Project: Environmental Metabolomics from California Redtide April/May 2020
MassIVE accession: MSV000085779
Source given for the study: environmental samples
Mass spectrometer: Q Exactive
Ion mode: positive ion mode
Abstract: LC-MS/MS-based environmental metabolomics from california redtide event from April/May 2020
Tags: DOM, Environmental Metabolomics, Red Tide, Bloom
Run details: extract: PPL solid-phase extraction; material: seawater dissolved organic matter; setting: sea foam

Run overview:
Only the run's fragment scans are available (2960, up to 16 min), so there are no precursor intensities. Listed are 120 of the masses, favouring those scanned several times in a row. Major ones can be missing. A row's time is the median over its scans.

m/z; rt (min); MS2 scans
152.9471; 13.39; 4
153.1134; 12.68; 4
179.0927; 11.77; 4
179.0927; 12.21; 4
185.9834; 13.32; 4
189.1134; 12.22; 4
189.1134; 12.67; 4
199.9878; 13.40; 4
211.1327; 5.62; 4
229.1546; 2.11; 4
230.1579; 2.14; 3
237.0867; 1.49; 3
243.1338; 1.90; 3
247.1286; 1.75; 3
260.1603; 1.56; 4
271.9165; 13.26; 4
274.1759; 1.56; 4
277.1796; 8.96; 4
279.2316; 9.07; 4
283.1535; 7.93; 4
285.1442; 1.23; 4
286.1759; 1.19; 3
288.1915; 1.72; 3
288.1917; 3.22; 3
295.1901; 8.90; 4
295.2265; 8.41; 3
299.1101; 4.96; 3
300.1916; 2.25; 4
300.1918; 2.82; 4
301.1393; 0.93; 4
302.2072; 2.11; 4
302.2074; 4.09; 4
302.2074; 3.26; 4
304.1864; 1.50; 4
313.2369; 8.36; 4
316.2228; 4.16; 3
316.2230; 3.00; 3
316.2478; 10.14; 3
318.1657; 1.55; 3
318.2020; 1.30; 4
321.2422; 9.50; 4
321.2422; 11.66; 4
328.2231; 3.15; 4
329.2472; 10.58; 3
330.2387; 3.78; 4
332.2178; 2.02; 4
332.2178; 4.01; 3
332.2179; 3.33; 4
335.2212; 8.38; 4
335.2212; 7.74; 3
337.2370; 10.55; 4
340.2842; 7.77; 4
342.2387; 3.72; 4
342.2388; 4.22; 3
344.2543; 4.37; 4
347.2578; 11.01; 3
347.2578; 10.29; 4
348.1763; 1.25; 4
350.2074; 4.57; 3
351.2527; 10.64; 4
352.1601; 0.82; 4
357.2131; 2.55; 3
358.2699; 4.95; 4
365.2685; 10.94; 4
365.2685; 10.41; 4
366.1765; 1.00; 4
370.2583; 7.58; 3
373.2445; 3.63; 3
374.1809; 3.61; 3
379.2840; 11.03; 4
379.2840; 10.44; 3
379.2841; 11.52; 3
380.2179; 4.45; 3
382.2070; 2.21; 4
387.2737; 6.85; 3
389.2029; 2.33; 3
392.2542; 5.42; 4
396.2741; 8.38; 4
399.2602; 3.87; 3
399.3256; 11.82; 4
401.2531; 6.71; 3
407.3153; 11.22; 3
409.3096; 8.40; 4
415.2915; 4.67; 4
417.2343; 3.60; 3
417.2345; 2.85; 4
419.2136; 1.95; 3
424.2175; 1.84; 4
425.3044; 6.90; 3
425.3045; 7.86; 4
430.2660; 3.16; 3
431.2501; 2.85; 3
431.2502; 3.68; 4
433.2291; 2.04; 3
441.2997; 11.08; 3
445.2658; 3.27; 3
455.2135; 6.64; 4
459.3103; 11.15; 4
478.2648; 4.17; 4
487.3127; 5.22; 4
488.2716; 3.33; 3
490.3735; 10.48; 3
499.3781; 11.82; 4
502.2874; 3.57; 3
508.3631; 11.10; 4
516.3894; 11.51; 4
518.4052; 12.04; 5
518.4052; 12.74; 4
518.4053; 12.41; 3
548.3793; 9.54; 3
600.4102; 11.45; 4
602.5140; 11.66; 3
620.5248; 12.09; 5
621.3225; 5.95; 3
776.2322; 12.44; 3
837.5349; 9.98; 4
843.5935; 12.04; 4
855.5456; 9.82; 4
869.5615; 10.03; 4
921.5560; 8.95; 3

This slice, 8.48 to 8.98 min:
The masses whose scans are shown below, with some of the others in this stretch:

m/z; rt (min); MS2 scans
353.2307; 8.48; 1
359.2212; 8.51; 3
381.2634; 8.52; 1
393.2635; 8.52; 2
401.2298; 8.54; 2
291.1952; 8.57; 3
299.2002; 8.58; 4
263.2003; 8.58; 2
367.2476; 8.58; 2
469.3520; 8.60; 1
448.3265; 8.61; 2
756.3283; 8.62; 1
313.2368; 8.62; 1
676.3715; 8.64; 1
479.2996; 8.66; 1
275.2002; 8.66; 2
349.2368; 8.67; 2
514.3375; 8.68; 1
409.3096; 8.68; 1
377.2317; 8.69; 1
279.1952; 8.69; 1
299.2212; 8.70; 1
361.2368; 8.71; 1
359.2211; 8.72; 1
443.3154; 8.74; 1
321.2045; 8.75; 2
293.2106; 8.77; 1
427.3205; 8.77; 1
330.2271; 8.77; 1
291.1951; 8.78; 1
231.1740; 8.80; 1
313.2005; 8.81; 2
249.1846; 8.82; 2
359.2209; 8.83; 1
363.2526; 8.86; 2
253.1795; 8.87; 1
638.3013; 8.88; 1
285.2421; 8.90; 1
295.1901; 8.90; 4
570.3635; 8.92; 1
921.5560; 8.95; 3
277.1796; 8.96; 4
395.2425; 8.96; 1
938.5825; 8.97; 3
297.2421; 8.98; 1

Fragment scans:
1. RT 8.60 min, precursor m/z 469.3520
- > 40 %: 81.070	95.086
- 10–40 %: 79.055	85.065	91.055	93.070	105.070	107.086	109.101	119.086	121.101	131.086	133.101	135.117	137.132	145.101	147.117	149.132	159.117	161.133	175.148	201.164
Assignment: Ion formula probably C27H49O6+. This spectrum alone may not be enough to confirm it. Estimated probability 0.63.
Assigned peaks: 201.164 C15H21+ | 175.148 C13H19+ | 161.133 C12H17+ | 159.117 C12H15+ | 149.132 C11H17+ | 137.132 C10H17+ | 135.117 C10H15+ | 119.086 C9H11+ | 109.101 C8H13+ | 107.086 C8H11+ | 105.070 C8H9+ | 95.086 C7H11+ | 93.070 C7H9+ | 91.055 C7H7+ | 85.065 C5H9O+ | 81.070 C6H9+ | 79.055 C6H7+

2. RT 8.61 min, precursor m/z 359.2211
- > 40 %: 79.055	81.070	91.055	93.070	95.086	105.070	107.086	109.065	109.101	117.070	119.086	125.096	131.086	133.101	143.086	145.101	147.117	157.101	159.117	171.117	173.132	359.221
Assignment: C22H31O4+; most likely C22H30O4 as [M+H]+. No structure assigned. Estimated probability 0.94.
Ranked candidates for C22H30O4 [M+H]+: Canrenoic acid, CC12CCC(=O)C=C1C=CC1C2CCC2(C)C1CCC2(O)CCC(=O)O 0.24 | 13-epi-13-J4-NeuroP, CCC1C(=O)C=CC1C=CC(O)CC=CCC=CCC=CCCC(=O)O 0.04 | not listed 0.72
Assigned peaks: 359.221 C22H31O4+ (precursor) | 173.132 C13H17+ | 171.117 C13H15+ | 159.117 C12H15+ | 157.101 C12H13+ | 143.086 C11H11+ | 125.096 C8H13O+ | 119.086 C9H11+ | 117.070 C9H9+ | 109.101 C8H13+ | 109.065 C7H9O+ | 107.086 C8H11+ | 105.070 C8H9+ | 95.086 C7H11+ | 93.070 C7H9+ | 91.055 C7H7+ | 81.070 C6H9+ | 79.055 C6H7+

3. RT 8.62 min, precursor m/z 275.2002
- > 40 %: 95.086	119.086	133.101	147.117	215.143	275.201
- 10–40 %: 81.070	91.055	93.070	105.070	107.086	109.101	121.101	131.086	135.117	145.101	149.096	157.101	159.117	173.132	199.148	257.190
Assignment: The ion is C18H27O2+. Estimated probability 1.00. Class: Fatty Acyls.
Assigned peaks: 275.201 C18H27O2+ (precursor) | 257.190 C18H25O+ | 215.143 C15H19O+ | 199.148 C15H19+ | 173.132 C13H17+ | 159.117 C12H15+ | 157.101 C12H13+ | 149.096 C10H13O+ | 135.117 C10H15+ | 119.086 C9H11+ | 109.101 C8H13+ | 107.086 C8H11+ | 105.070 C8H9+ | 95.086 C7H11+ | 93.070 C7H9+ | 91.055 C7H7+ | 81.070 C6H9+

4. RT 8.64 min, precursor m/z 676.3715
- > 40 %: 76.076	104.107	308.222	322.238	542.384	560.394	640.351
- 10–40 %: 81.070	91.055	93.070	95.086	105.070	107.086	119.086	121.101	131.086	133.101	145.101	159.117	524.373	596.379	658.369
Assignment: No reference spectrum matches. Formula candidates: C33H58NO11S+, score 0.54. Under C33H58NO11S+: fragments: 640.351 C33H54NO9S+, 596.379 C32H54NO9+, 322.238 C19H32NO3+, 308.222 C18H30NO3+, 159.117 C12H15+, 119.086 C9H11+, 107.086 C8H11+, 105.070 C8H9+, 104.107 C5H14NO+, 95.086 C7H11+, 93.070 C7H9+, 91.055 C7H7+, 81.070 C6H9+, 76.076 C3H10NO+. Losses from the precursor: 2 H2O to 640.351.

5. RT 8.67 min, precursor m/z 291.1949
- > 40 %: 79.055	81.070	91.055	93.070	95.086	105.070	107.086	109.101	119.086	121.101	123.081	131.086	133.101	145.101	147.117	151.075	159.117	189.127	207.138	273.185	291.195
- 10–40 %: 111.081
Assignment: The ion is C18H27O3+. Estimated probability 0.99.
Assigned peaks: 291.195 C18H27O3+ (precursor) | 273.185 C18H25O2+ | 207.138 C13H19O2+ | 189.127 C13H17O+ | 159.117 C12H15+ | 151.075 C9H11O2+ | 119.086 C9H11+ | 111.081 C7H11O+ | 109.101 C8H13+ | 107.086 C8H11+ | 105.070 C8H9+ | 95.086 C7H11+ | 93.070 C7H9+ | 91.055 C7H7+ | 81.070 C6H9+ | 79.055 C6H7+

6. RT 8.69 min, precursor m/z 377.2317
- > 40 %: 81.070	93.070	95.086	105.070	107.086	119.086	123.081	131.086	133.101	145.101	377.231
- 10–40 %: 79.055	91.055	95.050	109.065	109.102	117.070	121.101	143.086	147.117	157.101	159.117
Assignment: C22H33O5+; most likely C22H32O5 as [M+H]+. No structure assigned. Estimated probability 0.81.
Assigned peaks: 377.231 C22H33O5+ (precursor) | 159.117 C12H15+ | 157.101 C12H13+ | 143.086 C11H11+ | 119.086 C9H11+ | 117.070 C9H9+ | 109.102 C8H13+ | 109.065 C7H9O+ | 107.086 C8H11+ | 105.070 C8H9+ | 95.086 C7H11+ | 95.050 C6H7O+ | 93.070 C7H9+ | 91.055 C7H7+ | 81.070 C6H9+ | 79.055 C6H7+

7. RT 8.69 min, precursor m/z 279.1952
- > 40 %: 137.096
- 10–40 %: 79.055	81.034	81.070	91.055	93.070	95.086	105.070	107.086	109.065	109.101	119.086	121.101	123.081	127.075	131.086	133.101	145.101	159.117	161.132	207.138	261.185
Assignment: The ion is C17H27O3+. Estimated probability 0.99.
Assigned peaks: 261.185 C17H25O2+ | 207.138 C13H19O2+ | 161.132 C12H17+ | 159.117 C12H15+ | 137.096 C9H13O+ | 127.075 C7H11O2+ | 119.086 C9H11+ | 109.101 C8H13+ | 109.065 C7H9O+ | 107.086 C8H11+ | 105.070 C8H9+ | 95.086 C7H11+ | 93.070 C7H9+ | 91.055 C7H7+ | 81.070 C6H9+ | 81.034 C5H5O+ | 79.055 C6H7+

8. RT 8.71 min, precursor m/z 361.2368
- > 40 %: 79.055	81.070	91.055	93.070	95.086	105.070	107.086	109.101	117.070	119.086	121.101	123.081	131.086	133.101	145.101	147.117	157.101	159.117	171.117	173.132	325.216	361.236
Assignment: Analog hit: 7-ethenyl-1,4a,7-trimethyl-6-oxo-2,3,4,8,8a,9,10,10a-octahydrophenanthrene-1-carboxylic acid | C=CC1(C)CC2CCC3C(C)(C(=O)O)CCCC3(C)C2=CC1=O | [M+H]+ | delta +44.0262 | +C2H4O. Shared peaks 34, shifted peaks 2. Formula C22H32O4, [M+H]+. The scaffold is a hypothesis.
Assigned peaks: 361.236 C22H33O4+ (precursor) | 173.132 C13H17+ | 171.117 C13H15+ | 159.117 C12H15+ | 157.101 C12H13+ | 119.086 C9H11+ | 117.070 C9H9+ | 109.101 C8H13+ | 107.086 C8H11+ | 105.070 C8H9+ | 95.086 C7H11+ | 93.070 C7H9+ | 91.055 C7H7+ | 81.070 C6H9+ | 79.055 C6H7+

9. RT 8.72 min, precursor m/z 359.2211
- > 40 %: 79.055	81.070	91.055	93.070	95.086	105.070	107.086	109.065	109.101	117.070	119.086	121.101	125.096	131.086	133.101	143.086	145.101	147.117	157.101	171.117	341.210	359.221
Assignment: The ion is C22H31O4+. Estimated probability 1.00.
Assigned peaks: 359.221 C22H31O4+ (precursor) | 341.210 C22H29O3+ | 171.117 C13H15+ | 157.101 C12H13+ | 143.086 C11H11+ | 125.096 C8H13O+ | 119.086 C9H11+ | 117.070 C9H9+ | 109.101 C8H13+ | 109.065 C7H9O+ | 107.086 C8H11+ | 105.070 C8H9+ | 95.086 C7H11+ | 93.070 C7H9+ | 91.055 C7H7+ | 81.070 C6H9+ | 79.055 C6H7+

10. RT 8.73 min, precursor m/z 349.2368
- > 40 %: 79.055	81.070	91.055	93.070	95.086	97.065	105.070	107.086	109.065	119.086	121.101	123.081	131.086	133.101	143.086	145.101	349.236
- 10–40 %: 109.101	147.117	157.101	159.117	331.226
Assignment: The ion is C21H33O4+. Estimated probability 1.00.
Assigned peaks: 349.236 C21H33O4+ (precursor) | 159.117 C12H15+ | 157.101 C12H13+ | 143.086 C11H11+ | 119.086 C9H11+ | 109.101 C8H13+ | 109.065 C7H9O+ | 107.086 C8H11+ | 105.070 C8H9+ | 97.065 C6H9O+ | 95.086 C7H11+ | 93.070 C7H9+ | 91.055 C7H7+ | 81.070 C6H9+ | 79.055 C6H7+

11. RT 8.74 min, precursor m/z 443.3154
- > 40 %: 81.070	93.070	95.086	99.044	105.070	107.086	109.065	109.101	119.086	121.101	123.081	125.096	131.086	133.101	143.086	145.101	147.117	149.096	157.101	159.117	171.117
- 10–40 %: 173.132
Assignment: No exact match. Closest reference: cholic acid, CC(CCC(=O)O)C1CCC2C3C(O)CC4CC(O)CCC4(C)C3CC(O)C12C ([M+H-2H2O]+ 373.2737), shifted by +70.0419 (+C4H6O). (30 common, 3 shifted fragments) That gives C28H43O4+. The formula is firmer than the structure.
Assigned peaks: 173.132 C13H17+ | 171.117 C13H15+ | 159.117 C12H15+ | 157.101 C12H13+ | 149.096 C10H13O+ | 143.086 C11H11+ | 125.096 C8H13O+ | 119.086 C9H11+ | 109.101 C8H13+ | 109.065 C7H9O+ | 107.086 C8H11+ | 105.070 C8H9+ | 99.044 C5H7O2+ | 95.086 C7H11+ | 93.070 C7H9+ | 81.070 C6H9+

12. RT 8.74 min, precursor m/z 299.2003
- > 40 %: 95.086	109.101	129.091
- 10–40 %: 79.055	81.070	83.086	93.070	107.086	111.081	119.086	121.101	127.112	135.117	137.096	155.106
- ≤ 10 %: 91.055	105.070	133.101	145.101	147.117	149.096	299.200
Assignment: The ion is C20H27O2+. Estimated probability 0.99.
Assigned peaks: 299.200 C20H27O2+ (precursor) | 155.106 C9H15O2+ | 149.096 C10H13O+ | 137.096 C9H13O+ | 135.117 C10H15+ | 129.091 C7H13O2+ | 127.112 C8H15O+ | 119.086 C9H11+ | 111.081 C7H11O+ | 109.101 C8H13+ | 107.086 C8H11+ | 105.070 C8H9+ | 95.086 C7H11+ | 93.070 C7H9+ | 91.055 C7H7+ | 83.086 C6H11+ | 81.070 C6H9+ | 79.055 C6H7+

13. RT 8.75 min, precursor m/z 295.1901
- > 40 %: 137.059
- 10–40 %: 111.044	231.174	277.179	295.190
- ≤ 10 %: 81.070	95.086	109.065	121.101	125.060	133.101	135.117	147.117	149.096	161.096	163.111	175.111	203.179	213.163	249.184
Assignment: The ion is C17H27O4+. Estimated probability 0.99.
Assigned peaks: 295.190 C17H27O4+ (precursor) | 277.179 C17H25O3+ | 249.184 C16H25O2+ | 231.174 C16H23O+ | 203.179 C15H23+ | 175.111 C12H15O+ | 161.096 C11H13O+ | 149.096 C10H13O+ | 137.059 C8H9O2+ | 135.117 C10H15+ | 111.044 C6H7O2+ | 109.065 C7H9O+ | 81.070 C6H9+

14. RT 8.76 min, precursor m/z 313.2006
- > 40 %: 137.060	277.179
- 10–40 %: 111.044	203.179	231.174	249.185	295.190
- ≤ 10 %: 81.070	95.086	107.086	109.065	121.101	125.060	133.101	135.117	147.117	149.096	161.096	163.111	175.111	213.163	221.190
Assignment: The ion is C17H29O5+. Estimated probability 0.99.
Assigned peaks: 295.190 C17H27O4+ | 277.179 C17H25O3+ | 249.185 C16H25O2+ | 231.174 C16H23O+ | 213.163 C16H21+ | 203.179 C15H23+ | 161.096 C11H13O+ | 149.096 C10H13O+ | 137.060 C8H9O2+ | 135.117 C10H15+ | 125.060 C7H9O2+ | 111.044 C6H7O2+ | 95.086 C7H11+ | 81.070 C6H9+

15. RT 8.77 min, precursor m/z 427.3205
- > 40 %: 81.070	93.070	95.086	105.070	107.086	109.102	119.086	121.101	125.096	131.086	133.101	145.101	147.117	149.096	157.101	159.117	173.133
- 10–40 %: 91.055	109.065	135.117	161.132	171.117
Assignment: The ion is C28H43O3+. Estimated probability 1.00.
Assigned peaks: 173.133 C13H17+ | 171.117 C13H15+ | 161.132 C12H17+ | 159.117 C12H15+ | 157.101 C12H13+ | 149.096 C10H13O+ | 135.117 C10H15+ | 125.096 C8H13O+ | 119.086 C9H11+ | 109.102 C8H13+ | 109.065 C7H9O+ | 107.086 C8H11+ | 105.070 C8H9+ | 95.086 C7H11+ | 93.070 C7H9+ | 91.055 C7H7+ | 81.070 C6H9+

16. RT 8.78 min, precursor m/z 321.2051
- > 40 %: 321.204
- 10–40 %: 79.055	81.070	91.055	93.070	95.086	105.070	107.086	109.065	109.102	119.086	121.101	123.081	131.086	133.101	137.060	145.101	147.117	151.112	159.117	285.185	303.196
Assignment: Formula C19H28O4, ion [M+H]+. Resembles 3-HYDROXY-4-(SUCCIN-2-YL)-CARYOLANE delta-LACTONE (CC12CCC3C(CC3(C)C)C3(C1)OC(=O)CC(C(=O)O)C3CC2) but not peak for peak; possibly an isomer.
Assigned peaks: 321.204 C19H29O4+ (precursor) | 159.117 C12H15+ | 119.086 C9H11+ | 109.102 C8H13+ | 109.065 C7H9O+ | 107.086 C8H11+ | 105.070 C8H9+ | 95.086 C7H11+ | 93.070 C7H9+ | 91.055 C7H7+ | 81.070 C6H9+ | 79.055 C6H7+

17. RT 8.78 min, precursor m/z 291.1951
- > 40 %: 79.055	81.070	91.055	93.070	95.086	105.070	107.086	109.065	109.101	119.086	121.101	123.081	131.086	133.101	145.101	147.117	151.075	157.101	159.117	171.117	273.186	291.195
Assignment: The ion is C18H27O3+. Estimated probability 1.00.
Assigned peaks: 291.195 C18H27O3+ (precursor) | 273.186 C18H25O2+ | 171.117 C13H15+ | 159.117 C12H15+ | 157.101 C12H13+ | 151.075 C9H11O2+ | 119.086 C9H11+ | 109.101 C8H13+ | 109.065 C7H9O+ | 107.086 C8H11+ | 105.070 C8H9+ | 95.086 C7H11+ | 93.070 C7H9+ | 91.055 C7H7+ | 81.070 C6H9+ | 79.055 C6H7+

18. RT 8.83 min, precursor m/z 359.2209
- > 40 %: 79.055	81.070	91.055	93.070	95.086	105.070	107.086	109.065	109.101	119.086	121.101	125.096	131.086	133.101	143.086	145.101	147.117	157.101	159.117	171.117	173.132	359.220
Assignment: The ion is C22H31O4+. Estimated probability 1.00.
Assigned peaks: 359.220 C22H31O4+ (precursor) | 173.132 C13H17+ | 171.117 C13H15+ | 159.117 C12H15+ | 157.101 C12H13+ | 143.086 C11H11+ | 125.096 C8H13O+ | 119.086 C9H11+ | 109.101 C8H13+ | 109.065 C7H9O+ | 107.086 C8H11+ | 105.070 C8H9+ | 95.086 C7H11+ | 93.070 C7H9+ | 91.055 C7H7+ | 81.070 C6H9+ | 79.055 C6H7+

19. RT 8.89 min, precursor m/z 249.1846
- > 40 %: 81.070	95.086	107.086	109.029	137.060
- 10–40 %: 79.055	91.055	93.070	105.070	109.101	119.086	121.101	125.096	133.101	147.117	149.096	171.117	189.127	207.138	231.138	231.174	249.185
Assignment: The ion is C16H25O2+. Estimated probability 1.00.
Assigned peaks: 249.185 C16H25O2+ (precursor) | 231.174 C16H23O+ | 207.138 C13H19O2+ | 189.127 C13H17O+ | 171.117 C13H15+ | 149.096 C10H13O+ | 137.060 C8H9O2+ | 125.096 C8H13O+ | 119.086 C9H11+ | 109.101 C8H13+ | 109.029 C6H5O2+ | 107.086 C8H11+ | 105.070 C8H9+ | 95.086 C7H11+ | 93.070 C7H9+ | 91.055 C7H7+ | 81.070 C6H9+ | 79.055 C6H7+

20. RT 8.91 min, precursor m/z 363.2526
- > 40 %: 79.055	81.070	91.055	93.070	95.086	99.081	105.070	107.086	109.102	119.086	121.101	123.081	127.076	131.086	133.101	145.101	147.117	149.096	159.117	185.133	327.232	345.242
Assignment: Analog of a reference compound (CC1=CC(=O)C(=O)C(C)CC(CO)C(C)CC2C=C(C)C2CC1); mass difference +44.0262, +C2H4O. 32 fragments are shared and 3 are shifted. Ion C22H35O4+, neutral C22H34O4. The formula is firmer than the structure.
Assigned peaks: 185.133 C14H17+ | 159.117 C12H15+ | 149.096 C10H13O+ | 119.086 C9H11+ | 109.102 C8H13+ | 107.086 C8H11+ | 105.070 C8H9+ | 99.081 C6H11O+ | 95.086 C7H11+ | 93.070 C7H9+ | 91.055 C7H7+ | 81.070 C6H9+ | 79.055 C6H7+

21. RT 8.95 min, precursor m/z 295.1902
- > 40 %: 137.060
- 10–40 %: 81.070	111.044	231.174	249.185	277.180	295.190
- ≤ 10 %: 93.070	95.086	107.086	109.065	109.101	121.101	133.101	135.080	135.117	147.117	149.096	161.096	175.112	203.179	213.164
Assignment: C17H27O4+; most likely C17H26O4 as [M+H]+. No structure assigned. Estimated probability 0.85.
Assigned peaks: 295.190 C17H27O4+ (precursor) | 277.180 C17H25O3+ | 249.185 C16H25O2+ | 231.174 C16H23O+ | 213.164 C16H21+ | 203.179 C15H23+ | 175.112 C12H15O+ | 161.096 C11H13O+ | 149.096 C10H13O+ | 137.060 C8H9O2+ | 135.117 C10H15+ | 135.080 C9H11O+ | 111.044 C6H7O2+ | 109.101 C8H13+ | 109.065 C7H9O+ | 107.086 C8H11+ | 95.086 C7H11+ | 93.070 C7H9+ | 81.070 C6H9+

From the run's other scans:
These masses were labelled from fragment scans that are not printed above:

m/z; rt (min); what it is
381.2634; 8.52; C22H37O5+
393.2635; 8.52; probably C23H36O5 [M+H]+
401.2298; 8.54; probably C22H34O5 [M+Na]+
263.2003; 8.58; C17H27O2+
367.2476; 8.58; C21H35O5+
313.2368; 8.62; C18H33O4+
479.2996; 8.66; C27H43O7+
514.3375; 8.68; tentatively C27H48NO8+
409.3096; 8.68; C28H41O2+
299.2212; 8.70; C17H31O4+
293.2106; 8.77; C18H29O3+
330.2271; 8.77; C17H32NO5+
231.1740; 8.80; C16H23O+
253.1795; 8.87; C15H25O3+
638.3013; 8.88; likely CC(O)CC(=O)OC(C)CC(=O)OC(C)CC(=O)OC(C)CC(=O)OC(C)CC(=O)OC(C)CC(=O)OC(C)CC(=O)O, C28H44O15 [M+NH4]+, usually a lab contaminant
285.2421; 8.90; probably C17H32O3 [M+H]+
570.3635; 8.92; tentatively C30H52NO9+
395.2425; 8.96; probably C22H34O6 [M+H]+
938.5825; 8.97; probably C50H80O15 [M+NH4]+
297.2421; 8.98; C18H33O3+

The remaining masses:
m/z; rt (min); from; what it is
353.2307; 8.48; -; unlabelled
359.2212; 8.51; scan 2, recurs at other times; probably C22H30O4 [M+H]+ (perhaps background, or a peak's tail)
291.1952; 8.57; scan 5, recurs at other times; C18H27O3+ (perhaps background, or a peak's tail)
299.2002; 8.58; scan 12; C20H27O2+
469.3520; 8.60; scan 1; tentatively C27H49O6+
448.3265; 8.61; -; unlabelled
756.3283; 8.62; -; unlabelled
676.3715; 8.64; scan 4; unlabelled
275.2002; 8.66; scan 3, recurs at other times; C18H27O2+ (perhaps background, or a peak's tail)
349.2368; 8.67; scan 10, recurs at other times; C21H33O4+ (perhaps background, or a peak's tail)
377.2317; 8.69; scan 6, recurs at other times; probably C22H32O5 [M+H]+ (perhaps background, or a peak's tail)
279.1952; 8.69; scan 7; C17H27O3+
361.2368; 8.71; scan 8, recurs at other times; probably C22H32O4 [M+H]+ (perhaps background, or a peak's tail)
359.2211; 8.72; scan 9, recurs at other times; C22H31O4+ (perhaps background, or a peak's tail)
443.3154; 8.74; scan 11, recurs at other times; C28H43O4+ (perhaps background, or a peak's tail)
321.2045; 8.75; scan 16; tentatively 3-HYDROXY-4-(SUCCIN-2-YL)-CARYOLANE delta-LACTONE or an isomer, C19H28O4 [M+H]+
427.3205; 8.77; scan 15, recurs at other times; C28H43O3+ (perhaps background, or a peak's tail)
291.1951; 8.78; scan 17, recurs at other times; C18H27O3+ (perhaps background, or a peak's tail)
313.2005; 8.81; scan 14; C17H29O5+
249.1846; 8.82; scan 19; C16H25O2+
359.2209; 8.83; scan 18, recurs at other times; C22H31O4+ (perhaps background, or a peak's tail)
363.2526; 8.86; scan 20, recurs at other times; C22H35O4+ (perhaps background, or a peak's tail)
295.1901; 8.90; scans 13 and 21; probably C17H26O4 [M+H]+
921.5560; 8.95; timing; probably [M+H]+ of the molecule that gives 938.5825 (C50H80O15)
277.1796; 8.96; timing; probably [M+H-H2O]+ of the molecule that gives 295.1901 (C17H26O4)

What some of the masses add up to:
- At 8.90 min, 2 masses probably come from one molecule, C17H26O4: 295.1901 [M+H]+ and 277.1796 [M+H-H2O]+.
- At 8.97 min, 2 masses probably come from one molecule, C50H80O15: 938.5825 [M+NH4]+ and 921.5560 [M+H]+.